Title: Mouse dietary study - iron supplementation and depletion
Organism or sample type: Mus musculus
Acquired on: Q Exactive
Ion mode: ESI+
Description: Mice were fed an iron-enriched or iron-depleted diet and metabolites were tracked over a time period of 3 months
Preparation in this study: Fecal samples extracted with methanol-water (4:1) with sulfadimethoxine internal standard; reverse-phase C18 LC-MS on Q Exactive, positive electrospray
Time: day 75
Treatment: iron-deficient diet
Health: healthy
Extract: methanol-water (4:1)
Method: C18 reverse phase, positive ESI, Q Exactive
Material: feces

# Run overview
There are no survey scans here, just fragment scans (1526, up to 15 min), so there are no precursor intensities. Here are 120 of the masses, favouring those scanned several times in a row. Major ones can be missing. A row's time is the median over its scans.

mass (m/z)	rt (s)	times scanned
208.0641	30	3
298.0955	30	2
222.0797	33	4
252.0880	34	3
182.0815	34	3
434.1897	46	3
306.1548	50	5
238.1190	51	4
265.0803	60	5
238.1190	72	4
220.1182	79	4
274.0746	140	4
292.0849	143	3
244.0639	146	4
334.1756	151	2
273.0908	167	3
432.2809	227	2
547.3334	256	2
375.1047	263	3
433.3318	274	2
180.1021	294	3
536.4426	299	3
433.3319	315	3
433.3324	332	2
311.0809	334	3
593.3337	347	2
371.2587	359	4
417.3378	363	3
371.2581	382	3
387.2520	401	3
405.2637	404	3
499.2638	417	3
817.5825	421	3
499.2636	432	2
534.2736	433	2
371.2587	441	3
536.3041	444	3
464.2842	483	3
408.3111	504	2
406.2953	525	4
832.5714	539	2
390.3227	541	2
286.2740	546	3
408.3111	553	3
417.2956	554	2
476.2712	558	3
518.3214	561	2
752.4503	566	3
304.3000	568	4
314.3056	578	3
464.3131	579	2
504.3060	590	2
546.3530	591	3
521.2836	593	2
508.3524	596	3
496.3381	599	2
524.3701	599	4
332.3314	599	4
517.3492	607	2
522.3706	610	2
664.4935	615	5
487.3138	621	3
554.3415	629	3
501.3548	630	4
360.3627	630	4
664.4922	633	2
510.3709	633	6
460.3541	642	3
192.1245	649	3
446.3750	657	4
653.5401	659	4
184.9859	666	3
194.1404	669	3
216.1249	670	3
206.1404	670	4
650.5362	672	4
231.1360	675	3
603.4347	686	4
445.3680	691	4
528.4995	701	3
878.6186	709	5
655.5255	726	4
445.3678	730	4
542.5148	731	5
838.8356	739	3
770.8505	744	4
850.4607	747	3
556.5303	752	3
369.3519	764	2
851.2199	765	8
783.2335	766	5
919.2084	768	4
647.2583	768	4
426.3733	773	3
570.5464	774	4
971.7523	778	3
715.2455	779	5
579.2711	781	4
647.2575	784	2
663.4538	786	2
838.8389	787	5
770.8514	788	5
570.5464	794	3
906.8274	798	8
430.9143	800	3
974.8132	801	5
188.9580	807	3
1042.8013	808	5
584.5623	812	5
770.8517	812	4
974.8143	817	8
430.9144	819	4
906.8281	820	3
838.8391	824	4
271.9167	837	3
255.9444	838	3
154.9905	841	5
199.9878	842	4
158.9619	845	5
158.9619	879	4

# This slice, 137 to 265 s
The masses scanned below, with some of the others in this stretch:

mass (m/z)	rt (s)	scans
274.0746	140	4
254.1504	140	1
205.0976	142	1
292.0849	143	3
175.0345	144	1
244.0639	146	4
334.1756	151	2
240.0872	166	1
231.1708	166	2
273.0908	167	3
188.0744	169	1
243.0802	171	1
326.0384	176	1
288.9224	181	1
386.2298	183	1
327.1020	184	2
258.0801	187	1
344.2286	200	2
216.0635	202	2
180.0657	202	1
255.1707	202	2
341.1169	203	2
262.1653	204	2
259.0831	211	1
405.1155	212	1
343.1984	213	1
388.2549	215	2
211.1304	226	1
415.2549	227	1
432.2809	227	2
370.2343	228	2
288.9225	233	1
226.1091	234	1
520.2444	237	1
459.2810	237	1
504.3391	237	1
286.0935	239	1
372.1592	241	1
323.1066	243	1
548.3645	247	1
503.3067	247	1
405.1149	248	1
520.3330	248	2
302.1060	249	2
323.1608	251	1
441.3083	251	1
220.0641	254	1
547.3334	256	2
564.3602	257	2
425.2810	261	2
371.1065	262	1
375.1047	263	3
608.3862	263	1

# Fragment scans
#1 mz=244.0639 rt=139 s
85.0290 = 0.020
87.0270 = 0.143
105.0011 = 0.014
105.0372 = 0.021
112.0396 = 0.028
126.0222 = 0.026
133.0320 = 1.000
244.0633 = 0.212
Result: Formula C10H13NO4S ([M+H]+), rings plus double bonds: 5. No structure assigned.
Fragment ions: m/z 87.0270 C4H7S+; m/z 133.0320 C5H9O2S+; m/z 244.0633 precursor

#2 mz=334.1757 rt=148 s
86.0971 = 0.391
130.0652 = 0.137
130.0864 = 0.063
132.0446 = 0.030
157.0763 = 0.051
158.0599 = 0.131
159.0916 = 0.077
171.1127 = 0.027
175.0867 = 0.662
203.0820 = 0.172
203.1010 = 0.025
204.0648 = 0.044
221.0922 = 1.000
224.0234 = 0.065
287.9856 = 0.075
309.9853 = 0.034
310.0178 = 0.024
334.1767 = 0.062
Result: C17H24N3O4+; most likely C17H23N3O4 as [M+H]+. No structure assigned. Estimated probability 0.96.
Fragment ions: m/z 86.0971 C5H12N+; m/z 130.0652 C9H8N+; m/z 130.0864 C6H12NO2+; m/z 157.0763 C10H9N2+; m/z 158.0599 C10H8NO+; m/z 159.0916 C10H11N2+; m/z 175.0867 C10H11N2O+; m/z 203.0820 C11H11N2O2+; m/z 221.0922 C11H13N2O3+; m/z 334.1767 precursor
Candidates for C17H23N3O4 [M+H]+, with the chance of each: CC(C)CC(N)C(=O)NC(CC1C(=O)Nc2ccccc21)C(=O)O (in silico) (0.11); none of these (0.89)

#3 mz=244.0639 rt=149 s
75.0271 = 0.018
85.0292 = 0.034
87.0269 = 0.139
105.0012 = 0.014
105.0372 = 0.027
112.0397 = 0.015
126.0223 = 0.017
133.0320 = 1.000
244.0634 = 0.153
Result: C10H14NO4S+ fits the precursor's mass; [M+H]+ of C10H13NO4S. Structure not assigned.
Fragment ions: m/z 87.0269 C4H7S+; m/z 133.0320 C5H9O2S+; m/z 244.0634 precursor

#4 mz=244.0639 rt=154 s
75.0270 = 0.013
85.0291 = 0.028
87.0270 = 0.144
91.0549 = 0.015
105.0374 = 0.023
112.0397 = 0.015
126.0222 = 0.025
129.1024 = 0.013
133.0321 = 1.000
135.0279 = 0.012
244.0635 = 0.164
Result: Tentative formulas, best first: C10H14NO4S+ 0.89. The first would be C10H13NO4S as [M+H]+. If C10H14NO4S+: fragment formulas: 133.0321 C5H9O2S+, 87.0270 C4H7S+. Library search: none.

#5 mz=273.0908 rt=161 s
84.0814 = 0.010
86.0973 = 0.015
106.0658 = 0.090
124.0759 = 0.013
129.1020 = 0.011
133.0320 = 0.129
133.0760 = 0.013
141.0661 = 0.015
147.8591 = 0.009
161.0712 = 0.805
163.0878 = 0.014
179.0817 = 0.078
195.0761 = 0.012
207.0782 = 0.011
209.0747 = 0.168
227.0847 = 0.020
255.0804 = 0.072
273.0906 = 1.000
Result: C11H17N2O4S+; most likely C11H16N2O4S as [M+H]+. No structure assigned. Estimated probability 0.83. Likely class: Carboxylic acids and derivatives.
Fragment ions: m/z 106.0658 C7H8N+; m/z 133.0320 C5H9O2S+; m/z 161.0712 C9H9N2O+; m/z 179.0817 C9H11N2O2+ (C2H6O2S lost); m/z 209.0747 C10H13N2OS+ (CH2O2 + H2O lost); m/z 255.0804 C11H15N2O3S+ (H2O lost); m/z 273.0906 precursor

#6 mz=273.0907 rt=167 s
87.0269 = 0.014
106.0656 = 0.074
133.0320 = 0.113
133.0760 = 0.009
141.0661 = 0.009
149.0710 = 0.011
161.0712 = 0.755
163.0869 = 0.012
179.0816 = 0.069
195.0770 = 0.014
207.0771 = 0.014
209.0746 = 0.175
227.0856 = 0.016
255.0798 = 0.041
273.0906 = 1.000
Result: C11H17N2O4S+; most likely C11H16N2O4S as [M+H]+. No structure assigned. Estimated probability 0.83. Likely class: Carboxylic acids and derivatives.
Fragment ions: m/z 106.0656 C7H8N+; m/z 133.0320 C5H9O2S+; m/z 161.0712 C9H9N2O+; m/z 179.0816 C9H11N2O2+ (C2H6O2S lost); m/z 209.0746 C10H13N2OS+ (CH2O2 + H2O lost); m/z 255.0798 C11H15N2O3S+ (H2O lost); m/z 273.0906 precursor

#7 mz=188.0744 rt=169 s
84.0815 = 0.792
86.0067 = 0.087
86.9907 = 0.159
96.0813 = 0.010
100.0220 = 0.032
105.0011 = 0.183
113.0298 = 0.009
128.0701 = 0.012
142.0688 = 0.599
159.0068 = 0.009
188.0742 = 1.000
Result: C8H14NO2S+; most likely C8H13NO2S as [M+H]+. No structure assigned. Estimated probability 0.89. Likely class: Carboxylic acids and derivatives.
Fragment ions: m/z 84.0815 C5H10N+; m/z 86.0067 C3H4NS+; m/z 86.9907 C3H3OS+; m/z 100.0220 C4H6NS+ (C4H8O2 lost); m/z 105.0011 C3H5O2S+ (C5H9N lost); m/z 142.0688 C7H12NS+ (CH2O2 lost); m/z 188.0742 precursor
Candidates for C8H13NO2S [M+H]+, with the chance of each: 2-butan-2-yl-4,5-dihydro-1,3-thiazole-4-carboxylic acid, CCC(C)C1=NC(C(=O)O)CS1 (0.34); CCCCC1=NC(C(=O)O)CS1 (in silico) (0.11); none of these (0.55)

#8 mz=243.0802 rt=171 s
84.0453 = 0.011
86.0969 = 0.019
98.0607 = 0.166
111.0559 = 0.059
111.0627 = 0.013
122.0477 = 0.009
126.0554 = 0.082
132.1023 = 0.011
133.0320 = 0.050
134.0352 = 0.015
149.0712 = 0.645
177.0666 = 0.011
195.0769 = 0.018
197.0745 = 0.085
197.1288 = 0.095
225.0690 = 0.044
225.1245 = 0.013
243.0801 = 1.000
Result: C10H15N2O3S+; most likely C10H14N2O3S as [M+H]+. No structure assigned. Estimated probability 0.85. Likely class: Carboxylic acids and derivatives.
Fragment ions: m/z 98.0607 C5H8NO+; m/z 111.0559 C5H7N2O+; m/z 126.0554 C6H8NO2+; m/z 133.0320 C5H9O2S+; m/z 149.0712 C8H9N2O+ (C2H6O2S lost); m/z 197.0745 C9H13N2OS+ (CH2O2 lost); m/z 225.0690 C10H13N2O2S+ (H2O lost); m/z 243.0801 precursor

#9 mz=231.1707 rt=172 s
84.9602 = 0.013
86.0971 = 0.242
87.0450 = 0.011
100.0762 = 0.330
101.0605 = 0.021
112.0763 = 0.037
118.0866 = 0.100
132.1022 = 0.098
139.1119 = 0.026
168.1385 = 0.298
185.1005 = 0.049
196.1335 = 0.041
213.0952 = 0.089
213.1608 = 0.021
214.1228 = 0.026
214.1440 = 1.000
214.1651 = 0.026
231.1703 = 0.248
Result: Tentatively 2-(5-aminopentanoylamino)-4-methylpentanoic acid, CC(C)CC(NC(=O)CCCCN)C(=O)O or a related isomer (C11H22N2O3, [M+H]+). Estimated probability 0.64. Likely class: Carboxylic acids and derivatives.
Fragment ions: m/z 86.0971 C5H12N+; m/z 100.0762 C5H10NO+; m/z 118.0866 C5H12NO2+; m/z 132.1022 C6H14NO2+ (C5H9NO lost); m/z 168.1385 C10H18NO+ (CH5NO2 lost); m/z 196.1335 C11H18NO2+ (H2O + NH3 lost); m/z 214.1440 C11H20NO3+ (NH3 lost); m/z 231.1703 precursor

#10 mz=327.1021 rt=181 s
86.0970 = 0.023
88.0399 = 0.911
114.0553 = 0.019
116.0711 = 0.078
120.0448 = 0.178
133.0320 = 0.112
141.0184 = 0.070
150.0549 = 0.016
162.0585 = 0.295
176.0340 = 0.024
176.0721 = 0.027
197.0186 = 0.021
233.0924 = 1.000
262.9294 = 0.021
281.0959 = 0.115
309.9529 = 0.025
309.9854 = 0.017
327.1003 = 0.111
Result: C14H19N2O5S+; most likely C14H18N2O5S as [M+H]+. No structure assigned. Estimated probability 0.84. Likely class: Carboxylic acids and derivatives.
Fragment ions: m/z 88.0399 C3H6NO2+; m/z 116.0711 C5H10NO2+; m/z 120.0448 C7H6NO+; m/z 133.0320 C5H9O2S+; m/z 141.0184 C6H5O4+; m/z 162.0585 C6H12NO2S+; m/z 233.0924 C12H13N2O3+ (C2H6O2S lost); m/z 281.0959 C13H17N2O3S+ (CH2O2 lost); m/z 327.1003 precursor

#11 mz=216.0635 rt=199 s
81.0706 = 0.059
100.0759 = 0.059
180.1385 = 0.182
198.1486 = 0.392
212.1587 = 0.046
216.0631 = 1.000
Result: Small ions: 81.0706 C6H9+. No confident formula. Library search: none.

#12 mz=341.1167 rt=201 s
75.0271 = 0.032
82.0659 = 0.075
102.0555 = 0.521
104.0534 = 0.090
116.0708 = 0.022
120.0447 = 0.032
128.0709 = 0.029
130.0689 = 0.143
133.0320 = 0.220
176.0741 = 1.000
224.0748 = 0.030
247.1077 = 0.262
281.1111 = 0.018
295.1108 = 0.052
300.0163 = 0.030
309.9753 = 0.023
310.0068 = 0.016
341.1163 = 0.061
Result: Ion formula probably C15H21N2O5S+. Estimated probability 0.60.
Fragment ions: m/z 82.0659 C5H8N+; m/z 102.0555 C4H8NO2+; m/z 104.0534 C4H10NS+; m/z 130.0689 C6H12NS+; m/z 133.0320 C5H9O2S+; m/z 176.0741 C7H14NO2S+; m/z 247.1077 C13H15N2O3+ (C2H6O2S lost); m/z 295.1108 C14H19N2O3S+ (CH2O2 lost); m/z 341.1163 precursor

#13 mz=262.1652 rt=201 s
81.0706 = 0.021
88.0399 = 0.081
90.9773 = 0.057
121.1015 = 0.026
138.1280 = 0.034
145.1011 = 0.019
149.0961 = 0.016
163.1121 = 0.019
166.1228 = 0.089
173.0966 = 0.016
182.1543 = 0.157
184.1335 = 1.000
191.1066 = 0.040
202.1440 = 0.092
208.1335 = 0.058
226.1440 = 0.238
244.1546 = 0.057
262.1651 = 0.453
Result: Ion formula C12H24NO5+; adduct and structure open. Estimated probability 1.00.
Fragment ions: m/z 88.0399 C3H6NO2+; m/z 166.1228 C10H16NO+; m/z 182.1543 C11H20NO+ (CH4O4 lost); m/z 184.1335 C10H18NO2+ (C2H6O3 lost); m/z 202.1440 C10H20NO3+ (C2H4O2 lost); m/z 208.1335 C12H18NO2+ (3 H2O lost); m/z 226.1440 C12H20NO3+ (2 H2O lost); m/z 244.1546 C12H22NO4+ (H2O lost); m/z 262.1651 precursor

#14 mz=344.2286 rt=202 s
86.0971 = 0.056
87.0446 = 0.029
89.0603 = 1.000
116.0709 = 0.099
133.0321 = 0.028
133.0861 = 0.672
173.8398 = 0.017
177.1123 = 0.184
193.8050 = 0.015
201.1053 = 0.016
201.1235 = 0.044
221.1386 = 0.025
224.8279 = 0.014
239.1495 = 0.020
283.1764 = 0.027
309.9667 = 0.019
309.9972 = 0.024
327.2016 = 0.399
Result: Best structure, with high confidence: heptaethylene glycol, OCCOCCOCCOCCOCCOCCOCCO (C14H30O8, [M+NH4]+). Estimated probability 0.95.
Fragment ions: m/z 89.0603 C4H9O2+ from *CCOCCO; m/z 133.0861 C6H13O3+ from *CCOCCOCCO; m/z 177.1123 C8H17O4+ from *CCOCCOCCOCCO; m/z 327.2016 C14H31O8+ (NH3 lost)
Candidates for C14H30O8 [M+NH4]+, with the chance of each: heptaethylene glycol, OCCOCCOCCOCCOCCOCCOCCO (0.95); none of these (0.05)

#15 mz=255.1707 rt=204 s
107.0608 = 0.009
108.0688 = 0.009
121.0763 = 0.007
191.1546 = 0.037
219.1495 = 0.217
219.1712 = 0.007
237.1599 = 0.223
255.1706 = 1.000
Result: C13H23N2O3+; most likely C13H22N2O3 as [M+H]+. No structure assigned. Estimated probability 0.72.
Fragment ions: m/z 191.1546 C12H19N2+ (CH2O2 + H2O lost); m/z 219.1495 C13H19N2O+ (2 H2O lost); m/z 237.1599 C13H21N2O2+ (H2O lost); m/z 255.1706 precursor
Candidates for C13H22N2O3 [M+H]+, with the chance of each: O=C(O)CCCCCCCCC(O)c1cnc[nH]1 (in silico) (0.11); none of these (0.89)

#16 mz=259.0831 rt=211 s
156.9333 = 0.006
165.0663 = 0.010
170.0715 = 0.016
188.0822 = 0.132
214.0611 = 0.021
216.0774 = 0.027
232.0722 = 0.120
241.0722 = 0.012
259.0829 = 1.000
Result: C12H11N4O3+; most likely C12H10N4O3 as [M+H]+. No structure assigned. Estimated probability 0.98. Likely class: Pteridines and derivatives.
Fragment ions: m/z 165.0663 C8H9N2O2+ (C4H2N2O lost); m/z 170.0715 C10H8N3+ (C2H3NO3 lost); m/z 188.0822 C10H10N3O+ (C2HNO2 lost); m/z 214.0611 C11H8N3O2+ (CH3NO lost); m/z 216.0774 C11H10N3O2+ (HNCO lost); m/z 232.0722 C11H10N3O3+ (HCN lost); m/z 241.0722 C12H9N4O2+ (H2O lost); m/z 259.0829 precursor
Candidates for C12H10N4O3 [M+H]+, with the chance of each: 8-methoxy-7-methyl-1H-benzo[g]pteridine-2,4-dione, COc1cc2nc3[nH]c(=O)[nH]c(=O)c3nc2cc1C (0.10); 11-hydroxylumichrome, Cc1cc2nc3[nH]c(=O)[nH]c(=O)c3nc2cc1CO (0.07); none of these (0.83)

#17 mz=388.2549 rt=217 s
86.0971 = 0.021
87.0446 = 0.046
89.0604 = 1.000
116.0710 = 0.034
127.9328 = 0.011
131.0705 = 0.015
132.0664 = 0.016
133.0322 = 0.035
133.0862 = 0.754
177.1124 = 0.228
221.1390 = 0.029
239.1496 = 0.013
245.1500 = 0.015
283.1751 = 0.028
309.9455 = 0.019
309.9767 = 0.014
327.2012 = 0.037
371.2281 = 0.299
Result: Best structure, with high confidence: Octaethylene glycol, OCCOCCOCCOCCOCCOCCOCCOCCO (C16H34O9, [M+NH4]+). Estimated probability 0.91. Likely class: Organooxygen compounds.
Fragment ions: m/z 87.0446 C4H7O2+; m/z 89.0604 C4H9O2+ from *CCOCCO; m/z 133.0862 C6H13O3+ from *CCOCCOCCO; m/z 177.1124 C8H17O4+ from *CCOCCOCCOCCO; m/z 371.2281 C16H35O9+ (NH3 lost)
Candidates for C16H34O9 [M+NH4]+, with the chance of each: Octaethylene glycol, OCCOCCOCCOCCOCCOCCOCCOCCO (0.91); none of these (0.09)

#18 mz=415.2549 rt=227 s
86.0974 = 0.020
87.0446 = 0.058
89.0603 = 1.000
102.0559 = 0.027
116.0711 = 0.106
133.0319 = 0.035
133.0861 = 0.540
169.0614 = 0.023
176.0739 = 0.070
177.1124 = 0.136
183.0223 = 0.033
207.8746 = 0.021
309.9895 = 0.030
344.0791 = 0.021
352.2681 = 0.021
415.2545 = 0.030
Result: Best structure, with high confidence: Nonaethylene glycol, OCCOCCOCCOCCOCCOCCOCCOCCOCCO (C18H38O10, [M+H]+). Estimated probability 0.90.
Fragment ions: m/z 87.0446 C4H7O2+; m/z 89.0603 C4H9O2+ from *CCOCCO; m/z 133.0861 C6H13O3+ from *CCOCCOCCO; m/z 177.1124 C8H17O4+ from *CCOCCOCCOCCO; m/z 415.2545 precursor
Candidates for C18H38O10 [M+H]+, with the chance of each: Nonaethylene glycol, OCCOCCOCCOCCOCCOCCOCCOCCOCCO (0.90); none of these (0.10)

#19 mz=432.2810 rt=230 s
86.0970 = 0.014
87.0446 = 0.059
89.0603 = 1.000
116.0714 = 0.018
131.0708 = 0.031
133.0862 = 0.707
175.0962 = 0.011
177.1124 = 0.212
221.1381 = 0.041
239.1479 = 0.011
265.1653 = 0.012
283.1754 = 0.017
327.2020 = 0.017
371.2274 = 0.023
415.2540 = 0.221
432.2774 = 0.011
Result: Comes out with scan 18, and together they fit one molecule, C18H38O10, as [M+H]+ there and [M+NH4]+ here. [M+NH4]+ of C18H38O10, probably Nonaethylene glycol, OCCOCCOCCOCCOCCOCCOCCOCCOCCO. Estimated probability 0.88. Likely class: Organooxygen compounds.
Fragment ions: m/z 87.0446 C4H7O2+; m/z 89.0603 C4H9O2+ from *CCOCCO; m/z 133.0862 C6H13O3+ from *CCOCCOCCO; m/z 177.1124 C8H17O4+ from *CCOCCOCCOCCO; m/z 221.1381 C10H21O5+ from *CCOCCOCCOCCOCCO; m/z 415.2540 C18H39O10+ (NH3 lost); m/z 432.2774 precursor
Candidates for C18H38O10 [M+NH4]+, with the chance of each: Nonaethylene glycol, OCCOCCOCCOCCOCCOCCOCCOCCOCCO (0.88); none of these (0.12)

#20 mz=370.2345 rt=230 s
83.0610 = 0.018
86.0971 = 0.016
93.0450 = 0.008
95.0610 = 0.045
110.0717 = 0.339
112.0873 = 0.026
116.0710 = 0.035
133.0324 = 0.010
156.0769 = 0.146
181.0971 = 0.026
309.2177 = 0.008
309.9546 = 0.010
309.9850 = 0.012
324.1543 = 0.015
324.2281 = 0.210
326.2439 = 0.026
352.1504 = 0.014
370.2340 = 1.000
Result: Ion formula probably C18H32N3O5+. Estimated probability 0.84.
Fragment ions: m/z 83.0610 C4H7N2+; m/z 86.0971 C5H12N+; m/z 95.0610 C5H7N2+; m/z 110.0717 C5H8N3+; m/z 112.0873 C5H10N3+; m/z 116.0710 C5H10NO2+; m/z 156.0769 C6H10N3O2+; m/z 181.0971 C9H13N2O2+; m/z 324.2281 C17H30N3O3+ (CH2O2 lost); m/z 326.2439 C17H32N3O3+ (CO2 lost); m/z 370.2340 precursor

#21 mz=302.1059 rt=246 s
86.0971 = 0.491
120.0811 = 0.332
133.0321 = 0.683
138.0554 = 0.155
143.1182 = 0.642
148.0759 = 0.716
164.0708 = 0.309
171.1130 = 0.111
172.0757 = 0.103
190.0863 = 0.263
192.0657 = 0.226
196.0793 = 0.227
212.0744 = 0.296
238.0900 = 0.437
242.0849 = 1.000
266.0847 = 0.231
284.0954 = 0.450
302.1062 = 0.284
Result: C13H20NO5S+ fits the precursor's mass; [M+H]+ of C13H19NO5S. Structure not assigned.
Fragment ions: m/z 86.0971 C5H12N+; m/z 120.0811 C8H10N+; m/z 133.0321 C5H9O2S+; m/z 138.0554 C7H8NO2+; m/z 148.0759 C9H10NO+; m/z 164.0708 C9H10NO2+; m/z 172.0757 C11H10NO+; m/z 190.0863 C11H12NO2+; m/z 192.0657 C10H10NO3+; m/z 196.0793 C10H14NOS+; m/z 212.0744 C10H14NO2S+ (C3H6O3 lost); m/z 238.0900 C12H16NO2S+ (CH2O2 + H2O lost); m/z 242.0849 C11H16NO3S+ (C2H4O2 lost); m/z 266.0847 C13H16NO3S+ (2 H2O lost); m/z 284.0954 C13H18NO4S+ (H2O lost); m/z 302.1062 precursor

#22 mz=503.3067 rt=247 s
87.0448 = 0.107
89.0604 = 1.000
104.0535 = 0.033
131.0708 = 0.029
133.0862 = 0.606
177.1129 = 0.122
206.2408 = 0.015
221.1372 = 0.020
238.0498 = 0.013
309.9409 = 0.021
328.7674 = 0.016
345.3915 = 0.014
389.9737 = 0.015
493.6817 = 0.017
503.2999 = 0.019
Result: [M+H]+ of undecaethylene glycol (C22H46O12); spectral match. C(COCCO)OCCOCCOCCOCCOCCOCCOCCOCCOCCO Isomers are not excluded. Compound class: Organic oxygen compounds / Organooxygen compounds.
Fragment ions: m/z 87.0448 C4H7O2+; m/z 89.0604 C4H9O2+ from *CCOCCO; m/z 131.0708 C6H11O3+; m/z 133.0862 C6H13O3+ from *CCOCCOCCO; m/z 177.1129 C8H17O4+ from *CCOCCOCCOCCO

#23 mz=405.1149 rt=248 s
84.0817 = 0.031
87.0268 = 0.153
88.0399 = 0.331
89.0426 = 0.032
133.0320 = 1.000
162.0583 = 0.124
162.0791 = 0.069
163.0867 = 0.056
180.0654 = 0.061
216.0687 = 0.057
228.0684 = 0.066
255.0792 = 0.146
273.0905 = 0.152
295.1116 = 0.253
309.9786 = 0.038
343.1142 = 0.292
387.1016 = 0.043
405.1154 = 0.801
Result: Small ions: 88.0399 C3H6NO2+. Tentative formulas, best first: C18H22N4O3PS+ 0.57; C16H25N2O6S2+ 0.18. The first would be C18H21N4O3PS as [M+H]+. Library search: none.

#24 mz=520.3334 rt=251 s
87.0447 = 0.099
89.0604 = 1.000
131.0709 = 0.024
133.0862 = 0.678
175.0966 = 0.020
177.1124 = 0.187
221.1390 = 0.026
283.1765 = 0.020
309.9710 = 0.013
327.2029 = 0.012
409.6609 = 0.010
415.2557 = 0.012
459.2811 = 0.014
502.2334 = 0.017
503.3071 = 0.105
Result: Elutes with scan 22, and the two masses fit one molecule, C22H46O12, as [M+H]+ there and [M+NH4]+ here. C22H46O12, seen as [M+NH4]+. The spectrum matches undecaethylene glycol, O(CCOCCOCCO)CCOCCOCCOCCOCCOCCOCCOCCO (MSI level 2). Class: Organic oxygen compounds / Organooxygen compounds.
Fragment ions: m/z 87.0447 C4H7O2+; m/z 89.0604 C4H9O2+ from *CCOCCO; m/z 131.0709 C6H11O3+; m/z 133.0862 C6H13O3+ from *CCOCCOCCO; m/z 175.0966 C8H15O4+; m/z 177.1124 C8H17O4+ from *CCOCCOCCOCCO; m/z 221.1390 C10H21O5+ from *CCOCCOCCOCCOCCO; m/z 503.3071 C22H47O12+ (NH3 lost)

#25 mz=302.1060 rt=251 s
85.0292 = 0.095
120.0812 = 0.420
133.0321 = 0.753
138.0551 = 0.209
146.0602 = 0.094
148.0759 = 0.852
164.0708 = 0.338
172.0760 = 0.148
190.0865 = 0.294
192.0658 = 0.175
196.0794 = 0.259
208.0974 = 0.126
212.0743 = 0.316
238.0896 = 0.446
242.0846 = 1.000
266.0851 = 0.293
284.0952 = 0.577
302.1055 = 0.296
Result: Best formula C13H19NO5S as [M+H]+; not identified further.
Fragment ions: m/z 85.0292 C4H5O2+; m/z 120.0812 C8H10N+; m/z 133.0321 C5H9O2S+; m/z 138.0551 C7H8NO2+; m/z 146.0602 C9H8NO+; m/z 148.0759 C9H10NO+; m/z 164.0708 C9H10NO2+; m/z 172.0760 C11H10NO+; m/z 190.0865 C11H12NO2+; m/z 192.0658 C10H10NO3+; m/z 196.0794 C10H14NOS+; m/z 208.0974 C11H14NO3+ (C2H6O2S lost); m/z 212.0743 C10H14NO2S+ (C3H6O3 lost); m/z 238.0896 C12H16NO2S+ (CH2O2 + H2O lost); m/z 242.0846 C11H16NO3S+ (C2H4O2 lost); m/z 266.0851 C13H16NO3S+ (2 H2O lost); m/z 284.0952 C13H18NO4S+ (H2O lost); m/z 302.1055 precursor

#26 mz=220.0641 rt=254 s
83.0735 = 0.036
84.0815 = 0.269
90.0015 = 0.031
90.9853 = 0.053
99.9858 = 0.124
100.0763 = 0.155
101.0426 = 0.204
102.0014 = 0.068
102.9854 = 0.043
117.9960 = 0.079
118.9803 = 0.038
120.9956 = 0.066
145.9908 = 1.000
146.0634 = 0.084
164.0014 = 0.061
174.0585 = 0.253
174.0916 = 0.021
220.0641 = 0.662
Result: C8H14NO4S+; most likely C8H13NO4S as [M+H]+. No structure assigned. Estimated probability 0.78.
Fragment ions: m/z 84.0815 C5H10N+; m/z 90.9853 C2H3O2S+; m/z 99.9858 C3H2NOS+; m/z 100.0763 C5H10NO+; m/z 101.0426 C5H9S+; m/z 102.0014 C3H4NOS+; m/z 102.9854 C3H3O2S+; m/z 117.9960 C3H4NO2S+; m/z 120.9956 C3H5O3S+ (C5H9NO lost); m/z 145.9908 C4H4NO3S+ (C4H10O lost); m/z 146.0634 C6H12NOS+ (C2H2O3 lost); m/z 164.0014 C4H6NO4S+ (C4H8 lost); m/z 174.0585 C7H12NO2S+ (CH2O2 lost); m/z 220.0641 precursor

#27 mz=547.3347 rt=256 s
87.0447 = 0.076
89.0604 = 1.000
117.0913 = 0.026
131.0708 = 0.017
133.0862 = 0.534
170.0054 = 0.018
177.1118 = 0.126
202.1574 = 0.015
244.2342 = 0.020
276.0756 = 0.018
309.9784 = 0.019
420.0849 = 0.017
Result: [M+H]+ of C24H50O13, probably dodecaethylene glycol, OCCOCCOCCOCCOCCOCCOCCOCCOCCOCCOCCOCCO. Estimated probability 0.84. Likely class: Organooxygen compounds.
Fragment ions: m/z 87.0447 C4H7O2+; m/z 89.0604 C4H9O2+ from *CCOCCO; m/z 133.0862 C6H13O3+ from *CCOCCOCCO; m/z 177.1118 C8H17O4+ from *CCOCCOCCOCCO
Candidates for C24H50O13 [M+H]+, with the chance of each: dodecaethylene glycol, OCCOCCOCCOCCOCCOCCOCCOCCOCCOCCOCCOCCO (0.84); none of these (0.16)

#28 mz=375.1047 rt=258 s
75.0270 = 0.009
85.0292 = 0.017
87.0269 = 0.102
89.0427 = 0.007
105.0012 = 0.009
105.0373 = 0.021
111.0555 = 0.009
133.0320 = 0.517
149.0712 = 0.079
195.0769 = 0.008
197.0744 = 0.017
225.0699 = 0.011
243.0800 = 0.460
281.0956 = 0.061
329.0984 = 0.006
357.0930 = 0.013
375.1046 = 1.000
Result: Tentative formulas, best first: C15H23N2O5S2+ 0.72. The first would be C15H22N2O5S2 as [M+H]+. If C15H23N2O5S2+: assigned product ions: 281.0956 C13H17N2O3S+, 243.0800 C10H15N2O3S+, 149.0712 C8H9N2O+, 133.0320 C5H9O2S+, 105.0373 C4H9OS+, 87.0269 C4H7S+. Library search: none.

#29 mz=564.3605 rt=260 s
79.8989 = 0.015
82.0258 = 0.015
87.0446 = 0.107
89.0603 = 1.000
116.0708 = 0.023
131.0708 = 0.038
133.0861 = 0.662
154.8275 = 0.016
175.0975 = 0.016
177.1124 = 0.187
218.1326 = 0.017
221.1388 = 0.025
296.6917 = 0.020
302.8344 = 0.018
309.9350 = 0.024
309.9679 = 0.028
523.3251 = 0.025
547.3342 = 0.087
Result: Comes out with scan 27, and together they fit one molecule, C24H50O13, as [M+H]+ there and [M+NH4]+ here. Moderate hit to dodecaethylene glycol, O(CCOCCOCCOCCOCCO)CCOCCOCCOCCOCCOCCOCCO; C24H50O13 as [M+NH4]+. The formula is firmer than the structure. Class: Organic oxygen compounds > Organooxygen compounds.
Fragment ions: m/z 87.0446 C4H7O2+; m/z 89.0603 C4H9O2+; m/z 131.0708 C6H11O3+; m/z 133.0861 C6H13O3+; m/z 175.0975 C8H15O4+; m/z 177.1124 C8H17O4+; m/z 221.1388 C10H21O5+; m/z 547.3342 C24H51O13+ (NH3 lost)

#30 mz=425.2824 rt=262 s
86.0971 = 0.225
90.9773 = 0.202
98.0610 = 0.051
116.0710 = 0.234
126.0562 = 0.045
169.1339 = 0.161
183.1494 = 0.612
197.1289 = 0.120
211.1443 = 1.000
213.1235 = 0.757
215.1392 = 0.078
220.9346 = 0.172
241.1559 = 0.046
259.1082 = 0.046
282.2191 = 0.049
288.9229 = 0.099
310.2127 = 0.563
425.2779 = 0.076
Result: Small ions: 169.1339 C9H17N2O+, 116.0710 C5H10NO2+, 86.0971 C5H12N+. Often a marker: 86.0971 (leucine or isoleucine immonium); isomers are possible. No confident formula. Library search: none.

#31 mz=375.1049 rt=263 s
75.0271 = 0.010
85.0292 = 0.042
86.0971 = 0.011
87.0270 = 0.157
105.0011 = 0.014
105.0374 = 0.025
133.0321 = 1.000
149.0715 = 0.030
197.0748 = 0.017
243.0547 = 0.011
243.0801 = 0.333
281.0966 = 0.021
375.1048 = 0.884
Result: Tentative formulas, best first: C15H23N2O5S2+ 0.67. The first would be C15H22N2O5S2 as [M+H]+. If C15H23N2O5S2+: assigned ions: 243.0801 C10H15N2O3S+, 133.0321 C5H9O2S+, 87.0270 C4H7S+, 85.0292 C4H5O2+. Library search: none.

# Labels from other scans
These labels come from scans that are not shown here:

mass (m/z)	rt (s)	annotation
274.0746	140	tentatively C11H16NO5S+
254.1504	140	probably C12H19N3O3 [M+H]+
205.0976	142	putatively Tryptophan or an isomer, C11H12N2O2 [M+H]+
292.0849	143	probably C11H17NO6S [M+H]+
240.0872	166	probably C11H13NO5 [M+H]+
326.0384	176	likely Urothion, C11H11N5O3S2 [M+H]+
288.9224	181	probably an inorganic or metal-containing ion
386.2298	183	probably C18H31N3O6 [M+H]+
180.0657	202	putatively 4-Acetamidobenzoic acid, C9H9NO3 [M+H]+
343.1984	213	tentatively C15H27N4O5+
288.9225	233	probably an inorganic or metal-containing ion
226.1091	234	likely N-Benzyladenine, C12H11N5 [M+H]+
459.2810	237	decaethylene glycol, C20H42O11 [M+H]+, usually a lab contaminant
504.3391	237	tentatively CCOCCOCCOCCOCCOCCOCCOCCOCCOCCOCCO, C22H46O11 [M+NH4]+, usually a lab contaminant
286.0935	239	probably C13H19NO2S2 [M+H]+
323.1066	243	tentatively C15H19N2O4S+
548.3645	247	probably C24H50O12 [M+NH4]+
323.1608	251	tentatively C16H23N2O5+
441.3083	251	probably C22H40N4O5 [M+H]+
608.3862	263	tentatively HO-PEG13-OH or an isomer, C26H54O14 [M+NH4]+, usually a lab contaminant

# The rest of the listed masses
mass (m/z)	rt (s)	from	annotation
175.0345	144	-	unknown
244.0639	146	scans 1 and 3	probably C10H13NO4S [M+H]+
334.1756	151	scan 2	probably C17H23N3O4 [M+H]+
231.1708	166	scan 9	tentatively 2-(5-aminopentanoylamino)-4-methylpentanoic acid or an isomer, C11H22N2O3 [M+H]+
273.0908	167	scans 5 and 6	probably C11H16N2O4S [M+H]+
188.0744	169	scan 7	probably C8H13NO2S [M+H]+
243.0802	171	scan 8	probably C10H14N2O3S [M+H]+
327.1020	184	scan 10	probably C14H18N2O5S [M+H]+
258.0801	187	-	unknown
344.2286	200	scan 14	heptaethylene glycol, C14H30O8 [M+NH4]+, usually a lab contaminant
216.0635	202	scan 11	unknown
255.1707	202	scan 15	probably C13H22N2O3 [M+H]+
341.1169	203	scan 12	tentatively C15H21N2O5S+
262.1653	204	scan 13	C12H24NO5+
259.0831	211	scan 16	probably C12H10N4O3 [M+H]+
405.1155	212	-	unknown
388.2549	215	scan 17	Octaethylene glycol, C16H34O9 [M+NH4]+, usually a lab contaminant
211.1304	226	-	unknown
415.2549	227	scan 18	Nonaethylene glycol, C18H38O10 [M+H]+, usually a lab contaminant
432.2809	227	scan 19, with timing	probably [M+NH4]+ of the molecule that gives 415.2549 (Nonaethylene glycol), usually a lab contaminant
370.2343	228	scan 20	tentatively C18H32N3O5+
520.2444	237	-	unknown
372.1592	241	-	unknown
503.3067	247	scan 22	putatively undecaethylene glycol, C22H46O12 [M+H]+, usually a lab contaminant
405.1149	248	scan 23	unknown
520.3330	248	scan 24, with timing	probably [M+NH4]+ of the molecule that gives 503.3067 (putatively undecaethylene glycol), usually a lab contaminant
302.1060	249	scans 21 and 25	probably C13H19NO5S [M+H]+
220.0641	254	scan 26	probably C8H13NO4S [M+H]+
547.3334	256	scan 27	likely dodecaethylene glycol, C24H50O13 [M+H]+, usually a lab contaminant
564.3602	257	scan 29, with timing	probably [M+NH4]+ of the molecule that gives 547.3334 (likely dodecaethylene glycol), usually a lab contaminant
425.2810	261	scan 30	unknown
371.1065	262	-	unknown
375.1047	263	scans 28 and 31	unknown

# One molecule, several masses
- At 227 s, 2 masses probably come from one molecule, Nonaethylene glycol (C18H38O10), usually a lab contaminant: 415.2549 [M+H]+ and 432.2809 [M+NH4]+.
- At 247 s, 2 masses probably come from one molecule, putatively undecaethylene glycol (C22H46O12), usually a lab contaminant: 503.3067 [M+H]+ and 520.3330 [M+NH4]+.
- At 256 s, 2 masses probably come from one molecule, likely dodecaethylene glycol (C24H50O13), usually a lab contaminant: 547.3334 [M+H]+ and 564.3602 [M+NH4]+.